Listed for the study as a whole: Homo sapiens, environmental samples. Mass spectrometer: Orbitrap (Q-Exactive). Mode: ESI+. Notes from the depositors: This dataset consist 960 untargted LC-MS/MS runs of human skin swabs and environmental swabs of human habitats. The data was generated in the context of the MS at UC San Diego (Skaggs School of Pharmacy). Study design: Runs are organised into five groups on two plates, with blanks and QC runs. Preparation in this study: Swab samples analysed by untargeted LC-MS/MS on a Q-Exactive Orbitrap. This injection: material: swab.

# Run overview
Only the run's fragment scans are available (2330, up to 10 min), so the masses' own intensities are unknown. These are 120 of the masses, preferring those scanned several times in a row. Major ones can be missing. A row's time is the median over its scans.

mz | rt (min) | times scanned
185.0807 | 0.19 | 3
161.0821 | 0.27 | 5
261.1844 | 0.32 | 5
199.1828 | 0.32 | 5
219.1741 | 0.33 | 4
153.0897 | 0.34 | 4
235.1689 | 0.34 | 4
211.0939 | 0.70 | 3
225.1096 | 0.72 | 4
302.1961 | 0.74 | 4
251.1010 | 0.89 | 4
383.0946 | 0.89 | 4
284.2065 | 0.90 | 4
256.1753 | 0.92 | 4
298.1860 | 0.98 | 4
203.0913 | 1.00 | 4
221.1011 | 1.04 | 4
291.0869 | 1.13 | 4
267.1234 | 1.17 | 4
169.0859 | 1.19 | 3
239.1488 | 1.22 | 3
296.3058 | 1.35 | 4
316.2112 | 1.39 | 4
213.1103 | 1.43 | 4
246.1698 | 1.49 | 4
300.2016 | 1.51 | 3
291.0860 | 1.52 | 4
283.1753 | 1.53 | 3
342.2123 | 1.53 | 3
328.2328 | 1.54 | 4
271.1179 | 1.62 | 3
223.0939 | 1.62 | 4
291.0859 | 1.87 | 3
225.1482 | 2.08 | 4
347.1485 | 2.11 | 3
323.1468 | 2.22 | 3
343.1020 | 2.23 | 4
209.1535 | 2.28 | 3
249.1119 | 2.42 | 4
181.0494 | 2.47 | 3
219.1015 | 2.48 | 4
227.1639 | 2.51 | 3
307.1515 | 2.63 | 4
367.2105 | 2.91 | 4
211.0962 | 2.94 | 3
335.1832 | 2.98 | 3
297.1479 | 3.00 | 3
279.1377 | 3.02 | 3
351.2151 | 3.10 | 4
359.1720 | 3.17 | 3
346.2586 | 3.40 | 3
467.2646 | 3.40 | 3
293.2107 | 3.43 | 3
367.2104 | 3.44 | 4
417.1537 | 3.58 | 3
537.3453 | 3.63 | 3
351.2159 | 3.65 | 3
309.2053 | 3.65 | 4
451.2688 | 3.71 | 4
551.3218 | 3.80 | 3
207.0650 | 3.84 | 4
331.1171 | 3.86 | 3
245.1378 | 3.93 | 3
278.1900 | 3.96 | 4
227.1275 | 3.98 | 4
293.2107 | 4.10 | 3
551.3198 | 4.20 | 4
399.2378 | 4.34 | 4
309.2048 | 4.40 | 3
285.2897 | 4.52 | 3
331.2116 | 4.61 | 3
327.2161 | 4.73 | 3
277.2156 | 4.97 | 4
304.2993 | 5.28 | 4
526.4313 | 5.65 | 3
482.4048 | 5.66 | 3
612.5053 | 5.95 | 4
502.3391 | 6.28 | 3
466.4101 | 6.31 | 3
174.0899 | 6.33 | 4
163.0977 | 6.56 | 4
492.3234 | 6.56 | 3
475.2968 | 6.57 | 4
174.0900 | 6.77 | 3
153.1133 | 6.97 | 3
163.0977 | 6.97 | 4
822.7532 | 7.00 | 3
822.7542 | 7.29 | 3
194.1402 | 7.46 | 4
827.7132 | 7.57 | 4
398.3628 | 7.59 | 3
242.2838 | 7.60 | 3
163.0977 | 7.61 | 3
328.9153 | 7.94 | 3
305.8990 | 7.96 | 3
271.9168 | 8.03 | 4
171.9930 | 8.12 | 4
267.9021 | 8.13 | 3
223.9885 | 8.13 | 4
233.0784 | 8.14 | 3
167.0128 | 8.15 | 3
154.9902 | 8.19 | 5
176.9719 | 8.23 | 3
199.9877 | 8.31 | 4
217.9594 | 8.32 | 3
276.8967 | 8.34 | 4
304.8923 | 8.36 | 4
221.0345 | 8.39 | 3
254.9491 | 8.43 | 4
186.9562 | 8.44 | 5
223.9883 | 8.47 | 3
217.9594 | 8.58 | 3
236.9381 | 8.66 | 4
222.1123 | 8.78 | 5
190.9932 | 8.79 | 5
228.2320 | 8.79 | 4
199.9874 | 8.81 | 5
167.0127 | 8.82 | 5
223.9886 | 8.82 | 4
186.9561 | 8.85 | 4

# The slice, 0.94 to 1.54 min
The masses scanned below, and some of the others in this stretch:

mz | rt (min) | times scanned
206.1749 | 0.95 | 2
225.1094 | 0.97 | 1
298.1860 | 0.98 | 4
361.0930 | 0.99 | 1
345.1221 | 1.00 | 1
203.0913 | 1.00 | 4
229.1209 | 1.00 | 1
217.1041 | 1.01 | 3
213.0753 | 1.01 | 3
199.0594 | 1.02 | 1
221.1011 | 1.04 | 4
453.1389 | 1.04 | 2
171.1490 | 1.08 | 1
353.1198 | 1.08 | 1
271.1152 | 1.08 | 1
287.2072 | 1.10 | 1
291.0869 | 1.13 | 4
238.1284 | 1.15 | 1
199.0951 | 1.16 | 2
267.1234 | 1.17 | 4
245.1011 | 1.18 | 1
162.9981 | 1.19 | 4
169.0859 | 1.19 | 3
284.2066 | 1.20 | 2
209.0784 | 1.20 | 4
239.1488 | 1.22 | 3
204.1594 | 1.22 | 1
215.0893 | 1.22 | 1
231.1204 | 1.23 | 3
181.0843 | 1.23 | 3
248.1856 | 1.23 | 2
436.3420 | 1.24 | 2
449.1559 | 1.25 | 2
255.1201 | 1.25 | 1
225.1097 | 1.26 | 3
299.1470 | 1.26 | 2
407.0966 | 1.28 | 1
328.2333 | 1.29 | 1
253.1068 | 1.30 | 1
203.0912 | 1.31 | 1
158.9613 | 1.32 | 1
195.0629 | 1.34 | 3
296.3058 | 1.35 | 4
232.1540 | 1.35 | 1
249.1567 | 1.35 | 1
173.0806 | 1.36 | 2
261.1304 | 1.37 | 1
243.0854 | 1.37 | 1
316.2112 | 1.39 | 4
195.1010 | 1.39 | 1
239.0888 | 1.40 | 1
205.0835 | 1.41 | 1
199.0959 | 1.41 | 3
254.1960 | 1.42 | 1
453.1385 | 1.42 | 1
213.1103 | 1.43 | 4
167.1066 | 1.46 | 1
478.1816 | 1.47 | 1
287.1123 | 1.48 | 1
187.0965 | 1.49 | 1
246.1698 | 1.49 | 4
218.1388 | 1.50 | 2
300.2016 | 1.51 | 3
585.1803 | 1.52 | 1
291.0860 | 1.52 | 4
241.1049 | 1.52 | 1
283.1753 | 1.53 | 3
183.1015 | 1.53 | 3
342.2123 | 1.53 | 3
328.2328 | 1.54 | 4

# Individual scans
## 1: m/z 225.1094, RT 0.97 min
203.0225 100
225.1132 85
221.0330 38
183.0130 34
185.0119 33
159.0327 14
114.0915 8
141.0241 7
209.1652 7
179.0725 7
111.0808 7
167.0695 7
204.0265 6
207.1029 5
Small ions: 111.0808 C7H11O+.

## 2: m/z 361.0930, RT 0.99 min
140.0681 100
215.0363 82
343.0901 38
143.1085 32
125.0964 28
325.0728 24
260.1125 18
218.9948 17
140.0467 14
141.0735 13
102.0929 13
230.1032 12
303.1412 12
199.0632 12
Mass differences fit 2 H2O to 325.0728, C6H10O4 to 215.0363.

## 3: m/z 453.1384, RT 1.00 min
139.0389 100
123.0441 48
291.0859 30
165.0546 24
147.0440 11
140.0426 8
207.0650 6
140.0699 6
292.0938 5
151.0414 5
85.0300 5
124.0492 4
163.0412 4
Tentatively Catechin 7-O-glucopyranoside, OCC1OC(Oc2cc(O)c3c(c2)OC(c2ccc(O)c(O)c2)C(O)C3)C(O)C(O)C1O or a related isomer (C21H24O11, [M+H]+). Class: Flavonoids.
Peak assignments:
  m/z 291.0859 C15H15O6+
  m/z 207.0650 C11H11O4+
  m/z 165.0546 C9H9O3+
  m/z 147.0440 C9H7O2+
  m/z 139.0389 C7H7O3+
  m/z 123.0441 C7H7O2+

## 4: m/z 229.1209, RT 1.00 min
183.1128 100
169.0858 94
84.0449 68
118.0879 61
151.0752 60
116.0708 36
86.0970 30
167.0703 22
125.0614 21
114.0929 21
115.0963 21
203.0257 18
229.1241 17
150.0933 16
Mass differences fit C6H6 to 151.0752. Small ions: 86.0970 C5H12N+. Possible markers: 86.0970 (leucine or isoleucine immonium).

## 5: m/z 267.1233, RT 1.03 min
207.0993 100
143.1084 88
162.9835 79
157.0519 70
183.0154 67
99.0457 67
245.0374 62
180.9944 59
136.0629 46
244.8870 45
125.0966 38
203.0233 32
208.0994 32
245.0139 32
Unassigned.

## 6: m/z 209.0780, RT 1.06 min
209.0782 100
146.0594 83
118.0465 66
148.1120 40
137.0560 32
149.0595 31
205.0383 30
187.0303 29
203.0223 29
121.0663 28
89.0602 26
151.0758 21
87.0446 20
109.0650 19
Ion formula probably C9H14NaO4+. This scan alone may not settle the call. Much of the strong signal is not assigned to this ion.

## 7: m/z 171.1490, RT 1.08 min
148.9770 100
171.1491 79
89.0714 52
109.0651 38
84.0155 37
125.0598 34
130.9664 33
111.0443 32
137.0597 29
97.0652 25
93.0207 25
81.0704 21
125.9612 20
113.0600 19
Ion formula probably C9H19N2O+. This scan alone may not settle the call. Much of the strong signal is not assigned to this ion.

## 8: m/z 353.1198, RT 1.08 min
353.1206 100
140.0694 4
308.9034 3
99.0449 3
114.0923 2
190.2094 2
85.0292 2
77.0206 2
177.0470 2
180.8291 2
Ion formula probably C15H22NaO8+. This scan alone may not settle the call.

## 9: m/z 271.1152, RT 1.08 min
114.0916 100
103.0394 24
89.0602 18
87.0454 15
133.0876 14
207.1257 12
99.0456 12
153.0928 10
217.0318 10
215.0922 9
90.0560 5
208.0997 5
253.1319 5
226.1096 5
Small ions: 114.0916 C6H12NO+, 103.0394 C4H7O3+, 89.0602 C4H9O2+. Possible markers: 89.0602 (polyethylene glycol unit).

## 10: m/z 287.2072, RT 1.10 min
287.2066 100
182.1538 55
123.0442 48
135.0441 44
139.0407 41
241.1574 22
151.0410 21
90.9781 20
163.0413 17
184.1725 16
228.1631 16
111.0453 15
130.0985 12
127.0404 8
No confident match or formula.

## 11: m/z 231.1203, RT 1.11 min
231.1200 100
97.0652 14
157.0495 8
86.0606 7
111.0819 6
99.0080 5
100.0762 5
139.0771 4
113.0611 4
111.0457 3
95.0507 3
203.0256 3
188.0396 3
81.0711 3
Composition C9H20NaO5+; not identified further. This ion alone may not settle the call.

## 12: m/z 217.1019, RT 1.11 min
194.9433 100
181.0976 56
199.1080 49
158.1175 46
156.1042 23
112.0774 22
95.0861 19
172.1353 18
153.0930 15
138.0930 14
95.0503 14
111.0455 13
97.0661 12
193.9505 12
Small ions: 95.0861 C7H11+.

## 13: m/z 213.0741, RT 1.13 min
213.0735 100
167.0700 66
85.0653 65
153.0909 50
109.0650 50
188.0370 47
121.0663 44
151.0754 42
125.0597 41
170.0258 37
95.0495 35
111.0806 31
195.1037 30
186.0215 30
Mass differences fit CH2O2 to 167.0700. Small ions: 111.0806 C7H11O+, 109.0650 C7H9O+, 85.0653 C5H9O+.

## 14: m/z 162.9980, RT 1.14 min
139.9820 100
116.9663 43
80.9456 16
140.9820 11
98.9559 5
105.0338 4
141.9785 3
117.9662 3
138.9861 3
Reads as inorganic or metal-containing ion.

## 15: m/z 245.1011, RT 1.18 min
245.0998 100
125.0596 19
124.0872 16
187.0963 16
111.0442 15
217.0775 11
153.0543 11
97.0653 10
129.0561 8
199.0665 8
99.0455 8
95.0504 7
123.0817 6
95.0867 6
Small ions: 111.0442 C6H7O2+, 97.0653 C6H9O+.

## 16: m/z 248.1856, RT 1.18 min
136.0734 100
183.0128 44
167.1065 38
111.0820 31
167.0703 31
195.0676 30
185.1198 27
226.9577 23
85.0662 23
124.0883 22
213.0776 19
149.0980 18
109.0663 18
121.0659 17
Ion formula probably C12H26NO4+. Much of the strong signal is not assigned to this ion.

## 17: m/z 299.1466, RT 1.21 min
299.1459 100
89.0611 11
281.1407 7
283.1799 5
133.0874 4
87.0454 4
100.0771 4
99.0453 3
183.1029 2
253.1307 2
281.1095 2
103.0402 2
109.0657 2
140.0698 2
Composition C13H24NaO6+; not identified further. This scan alone may not settle the call.

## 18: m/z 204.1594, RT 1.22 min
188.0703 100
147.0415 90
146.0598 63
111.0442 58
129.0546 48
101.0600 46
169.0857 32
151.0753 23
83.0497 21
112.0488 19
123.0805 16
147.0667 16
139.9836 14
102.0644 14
Ion formula probably C10H22NO3+. Much of the strong signal is not assigned to this ion.

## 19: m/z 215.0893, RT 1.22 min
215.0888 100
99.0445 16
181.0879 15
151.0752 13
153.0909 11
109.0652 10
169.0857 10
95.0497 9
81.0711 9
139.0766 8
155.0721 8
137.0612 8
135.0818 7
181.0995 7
Ion formula probably C8H16NaO5+. The call may need more than this one scan.

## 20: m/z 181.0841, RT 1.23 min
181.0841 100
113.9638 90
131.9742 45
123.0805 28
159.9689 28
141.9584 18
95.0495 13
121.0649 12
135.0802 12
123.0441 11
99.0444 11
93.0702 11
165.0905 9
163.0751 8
Composition C8H14NaO3+; not identified further. This ion alone may not settle the call.

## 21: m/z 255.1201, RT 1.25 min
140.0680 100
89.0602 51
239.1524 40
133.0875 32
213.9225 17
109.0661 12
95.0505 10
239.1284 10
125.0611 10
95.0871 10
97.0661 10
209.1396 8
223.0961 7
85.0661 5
Small ions: 89.0602 C4H9O2+. Possible markers: 89.0602 (polyethylene glycol unit).

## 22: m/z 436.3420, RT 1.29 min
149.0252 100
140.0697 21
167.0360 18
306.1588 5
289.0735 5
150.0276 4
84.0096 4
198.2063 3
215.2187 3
Composition C26H46NO4+; not identified further. This scan alone may not settle the call.

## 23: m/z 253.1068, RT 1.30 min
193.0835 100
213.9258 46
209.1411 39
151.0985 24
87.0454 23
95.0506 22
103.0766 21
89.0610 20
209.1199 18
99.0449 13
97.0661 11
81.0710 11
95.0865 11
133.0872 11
Small ions: 99.0449 C5H7O2+.

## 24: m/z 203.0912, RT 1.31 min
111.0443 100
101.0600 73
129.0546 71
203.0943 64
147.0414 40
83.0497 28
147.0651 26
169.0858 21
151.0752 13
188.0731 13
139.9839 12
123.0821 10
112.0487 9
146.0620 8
Formula candidates: C9H15O5+ 0.93. The first would be C9H14O5 as [M+H]+. Assuming C9H15O5+: fragment formulas: 147.0651 C6H11O4+, 129.0546 C6H9O3+, 111.0443 C6H7O2+, 101.0600 C5H9O2+, 83.0497 C5H7O+.

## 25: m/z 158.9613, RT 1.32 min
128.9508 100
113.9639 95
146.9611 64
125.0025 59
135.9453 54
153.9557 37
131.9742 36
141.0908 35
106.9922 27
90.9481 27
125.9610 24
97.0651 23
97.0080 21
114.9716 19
Reads as salt cluster ion.

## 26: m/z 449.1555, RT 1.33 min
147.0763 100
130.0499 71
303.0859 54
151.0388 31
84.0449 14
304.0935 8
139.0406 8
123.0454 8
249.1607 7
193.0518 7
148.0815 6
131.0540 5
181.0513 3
Likely formula C21H24N2O9 ([M+H]+, ion C21H25N2O9+).
Structure candidates for C21H24N2O9 [M+H]+, most likely first:
  NC(=O)CCC(NCc1c(O)cc(O)c2c1OC(c1ccc(O)c(O)c1)C(O)C2)C(=O)O (in silico): 15%
  other: 85%
Peak assignments:
  m/z 303.0859 C16H15O6+
  m/z 249.1607 C14H21N2O2+
  m/z 151.0388 C8H7O3+
  m/z 147.0763 C5H11N2O3+
  m/z 130.0499 C5H8NO3+
  m/z 84.0449 C4H6NO+

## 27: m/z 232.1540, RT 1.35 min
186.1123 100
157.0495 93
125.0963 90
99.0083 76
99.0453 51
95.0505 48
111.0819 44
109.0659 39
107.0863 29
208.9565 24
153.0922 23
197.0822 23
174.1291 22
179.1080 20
Composition C11H22NO4+; not identified further.

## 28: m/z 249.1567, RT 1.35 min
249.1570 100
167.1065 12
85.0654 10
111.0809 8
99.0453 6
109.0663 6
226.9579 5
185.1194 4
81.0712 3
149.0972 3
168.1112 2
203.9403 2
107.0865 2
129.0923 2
Composition C12H22N2NaO2+; not identified further. This ion alone may not settle the call.

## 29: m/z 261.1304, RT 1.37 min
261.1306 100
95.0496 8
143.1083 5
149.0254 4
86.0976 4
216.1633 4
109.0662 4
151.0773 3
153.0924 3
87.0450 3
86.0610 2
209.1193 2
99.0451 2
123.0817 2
Small ions: 95.0496 C6H7O+.

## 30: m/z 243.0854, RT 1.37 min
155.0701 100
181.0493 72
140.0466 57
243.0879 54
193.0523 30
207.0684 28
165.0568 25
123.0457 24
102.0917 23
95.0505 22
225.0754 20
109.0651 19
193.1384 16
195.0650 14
Likely formula C11H14O6 ([M+H]+, ion C11H15O6+). This scan alone may not settle the call.
Structure candidates for C11H14O6 [M+H]+, most likely first:
  2,3-dihydroxy-1-(4-hydroxy-3,5-dimethoxyphenyl)propan-1-one, COc1cc(C(=O)C(O)CO)cc(OC)c1O: 39%
  other: 61%
Peak assignments:
  m/z 243.0879 C11H15O6+ precursor
  m/z 225.0754 C11H13O5+
  m/z 195.0650 C10H11O4+
  m/z 181.0493 C9H9O4+
  m/z 155.0701 C8H11O3+
  m/z 140.0466 C7H8O3+•
  m/z 109.0651 C7H9O+

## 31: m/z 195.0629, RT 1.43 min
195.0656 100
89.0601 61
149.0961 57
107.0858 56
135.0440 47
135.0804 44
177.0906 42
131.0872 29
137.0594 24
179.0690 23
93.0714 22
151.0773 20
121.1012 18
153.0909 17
Small ions: 89.0601 C4H9O2+. Possible markers: 89.0601 (polyethylene glycol unit).

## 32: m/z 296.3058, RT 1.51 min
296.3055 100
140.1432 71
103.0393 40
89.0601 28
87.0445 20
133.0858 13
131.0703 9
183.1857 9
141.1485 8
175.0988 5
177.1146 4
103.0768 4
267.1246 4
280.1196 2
Composition C18H38N3+; not identified further.

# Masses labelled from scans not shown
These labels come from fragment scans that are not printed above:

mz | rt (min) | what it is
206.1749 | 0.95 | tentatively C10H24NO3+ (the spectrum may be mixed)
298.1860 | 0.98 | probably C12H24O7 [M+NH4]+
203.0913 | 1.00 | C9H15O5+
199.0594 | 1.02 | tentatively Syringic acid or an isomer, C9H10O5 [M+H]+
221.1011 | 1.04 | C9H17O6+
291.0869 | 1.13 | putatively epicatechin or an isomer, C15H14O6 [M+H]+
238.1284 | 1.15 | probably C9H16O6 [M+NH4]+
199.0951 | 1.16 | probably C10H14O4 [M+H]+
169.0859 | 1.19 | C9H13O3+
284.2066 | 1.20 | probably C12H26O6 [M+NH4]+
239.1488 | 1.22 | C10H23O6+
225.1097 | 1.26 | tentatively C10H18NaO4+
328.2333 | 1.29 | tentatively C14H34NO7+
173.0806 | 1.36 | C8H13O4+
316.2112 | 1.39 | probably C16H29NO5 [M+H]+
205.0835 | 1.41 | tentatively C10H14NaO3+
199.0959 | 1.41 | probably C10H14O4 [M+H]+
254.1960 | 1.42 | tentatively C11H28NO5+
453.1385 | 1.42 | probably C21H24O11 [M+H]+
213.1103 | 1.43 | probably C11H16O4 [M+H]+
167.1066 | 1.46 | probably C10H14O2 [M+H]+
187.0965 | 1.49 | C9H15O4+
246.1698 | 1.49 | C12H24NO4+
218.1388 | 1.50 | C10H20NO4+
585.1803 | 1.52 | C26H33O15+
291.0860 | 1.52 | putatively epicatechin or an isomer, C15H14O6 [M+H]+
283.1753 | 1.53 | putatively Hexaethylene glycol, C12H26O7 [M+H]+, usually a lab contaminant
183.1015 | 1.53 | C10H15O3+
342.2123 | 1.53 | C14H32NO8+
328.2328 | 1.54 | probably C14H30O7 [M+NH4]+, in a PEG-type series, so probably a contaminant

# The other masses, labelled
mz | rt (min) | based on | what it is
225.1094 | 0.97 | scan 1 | not assigned
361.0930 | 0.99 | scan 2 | not assigned
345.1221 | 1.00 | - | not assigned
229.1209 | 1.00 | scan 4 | not assigned
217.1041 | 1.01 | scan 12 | not assigned
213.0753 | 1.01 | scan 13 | not assigned
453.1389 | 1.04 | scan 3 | tentatively Catechin 7-O-glucopyranoside or an isomer, C21H24O11 [M+H]+
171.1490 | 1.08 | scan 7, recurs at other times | tentatively C9H19N2O+ (the spectrum may be mixed) (perhaps background, or a peak's tail)
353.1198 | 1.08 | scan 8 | tentatively C15H22NaO8+
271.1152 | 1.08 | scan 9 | not assigned
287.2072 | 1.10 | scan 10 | not assigned
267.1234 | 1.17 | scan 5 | not assigned
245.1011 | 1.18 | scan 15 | not assigned
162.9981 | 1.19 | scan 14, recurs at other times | probably an inorganic or metal-containing ion (perhaps background, or a peak's tail)
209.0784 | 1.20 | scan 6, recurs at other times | tentatively C9H14NaO4+ (the spectrum may be mixed) (perhaps background, or a peak's tail)
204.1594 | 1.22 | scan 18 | tentatively C10H22NO3+ (the spectrum may be mixed)
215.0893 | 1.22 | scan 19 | tentatively C8H16NaO5+
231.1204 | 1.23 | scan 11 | probably C9H20NaO5+
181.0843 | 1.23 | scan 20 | probably C8H14NaO3+
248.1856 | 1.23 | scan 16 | tentatively C12H26NO4+ (the spectrum may be mixed)
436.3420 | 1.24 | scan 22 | probably C26H46NO4+
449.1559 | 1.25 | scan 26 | probably C21H24N2O9 [M+H]+
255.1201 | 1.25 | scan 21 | not assigned
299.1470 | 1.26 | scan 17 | probably C13H24NaO6+
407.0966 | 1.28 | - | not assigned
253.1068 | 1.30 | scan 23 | not assigned
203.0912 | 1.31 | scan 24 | not assigned
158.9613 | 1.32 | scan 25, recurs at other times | probably a salt cluster ion (perhaps background, or a peak's tail)
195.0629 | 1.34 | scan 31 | not assigned
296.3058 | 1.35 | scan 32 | probably C18H38N3+
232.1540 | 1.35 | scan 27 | probably C11H22NO4+
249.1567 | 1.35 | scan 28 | probably C12H22N2NaO2+
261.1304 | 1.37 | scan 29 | not assigned
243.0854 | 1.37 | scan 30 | probably C11H14O6 [M+H]+
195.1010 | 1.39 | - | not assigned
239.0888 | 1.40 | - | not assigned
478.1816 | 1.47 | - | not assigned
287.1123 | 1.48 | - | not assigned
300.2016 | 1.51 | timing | probably [M+NH4]+ of the molecule that gives 283.1753 (putatively Hexaethylene glycol), usually a lab contaminant
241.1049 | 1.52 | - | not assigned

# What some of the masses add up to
- At 1.53 min, 2 masses probably come from one molecule, putatively Hexaethylene glycol (C12H26O7), usually a lab contaminant: 283.1753 [M+H]+ and 300.2016 [M+NH4]+.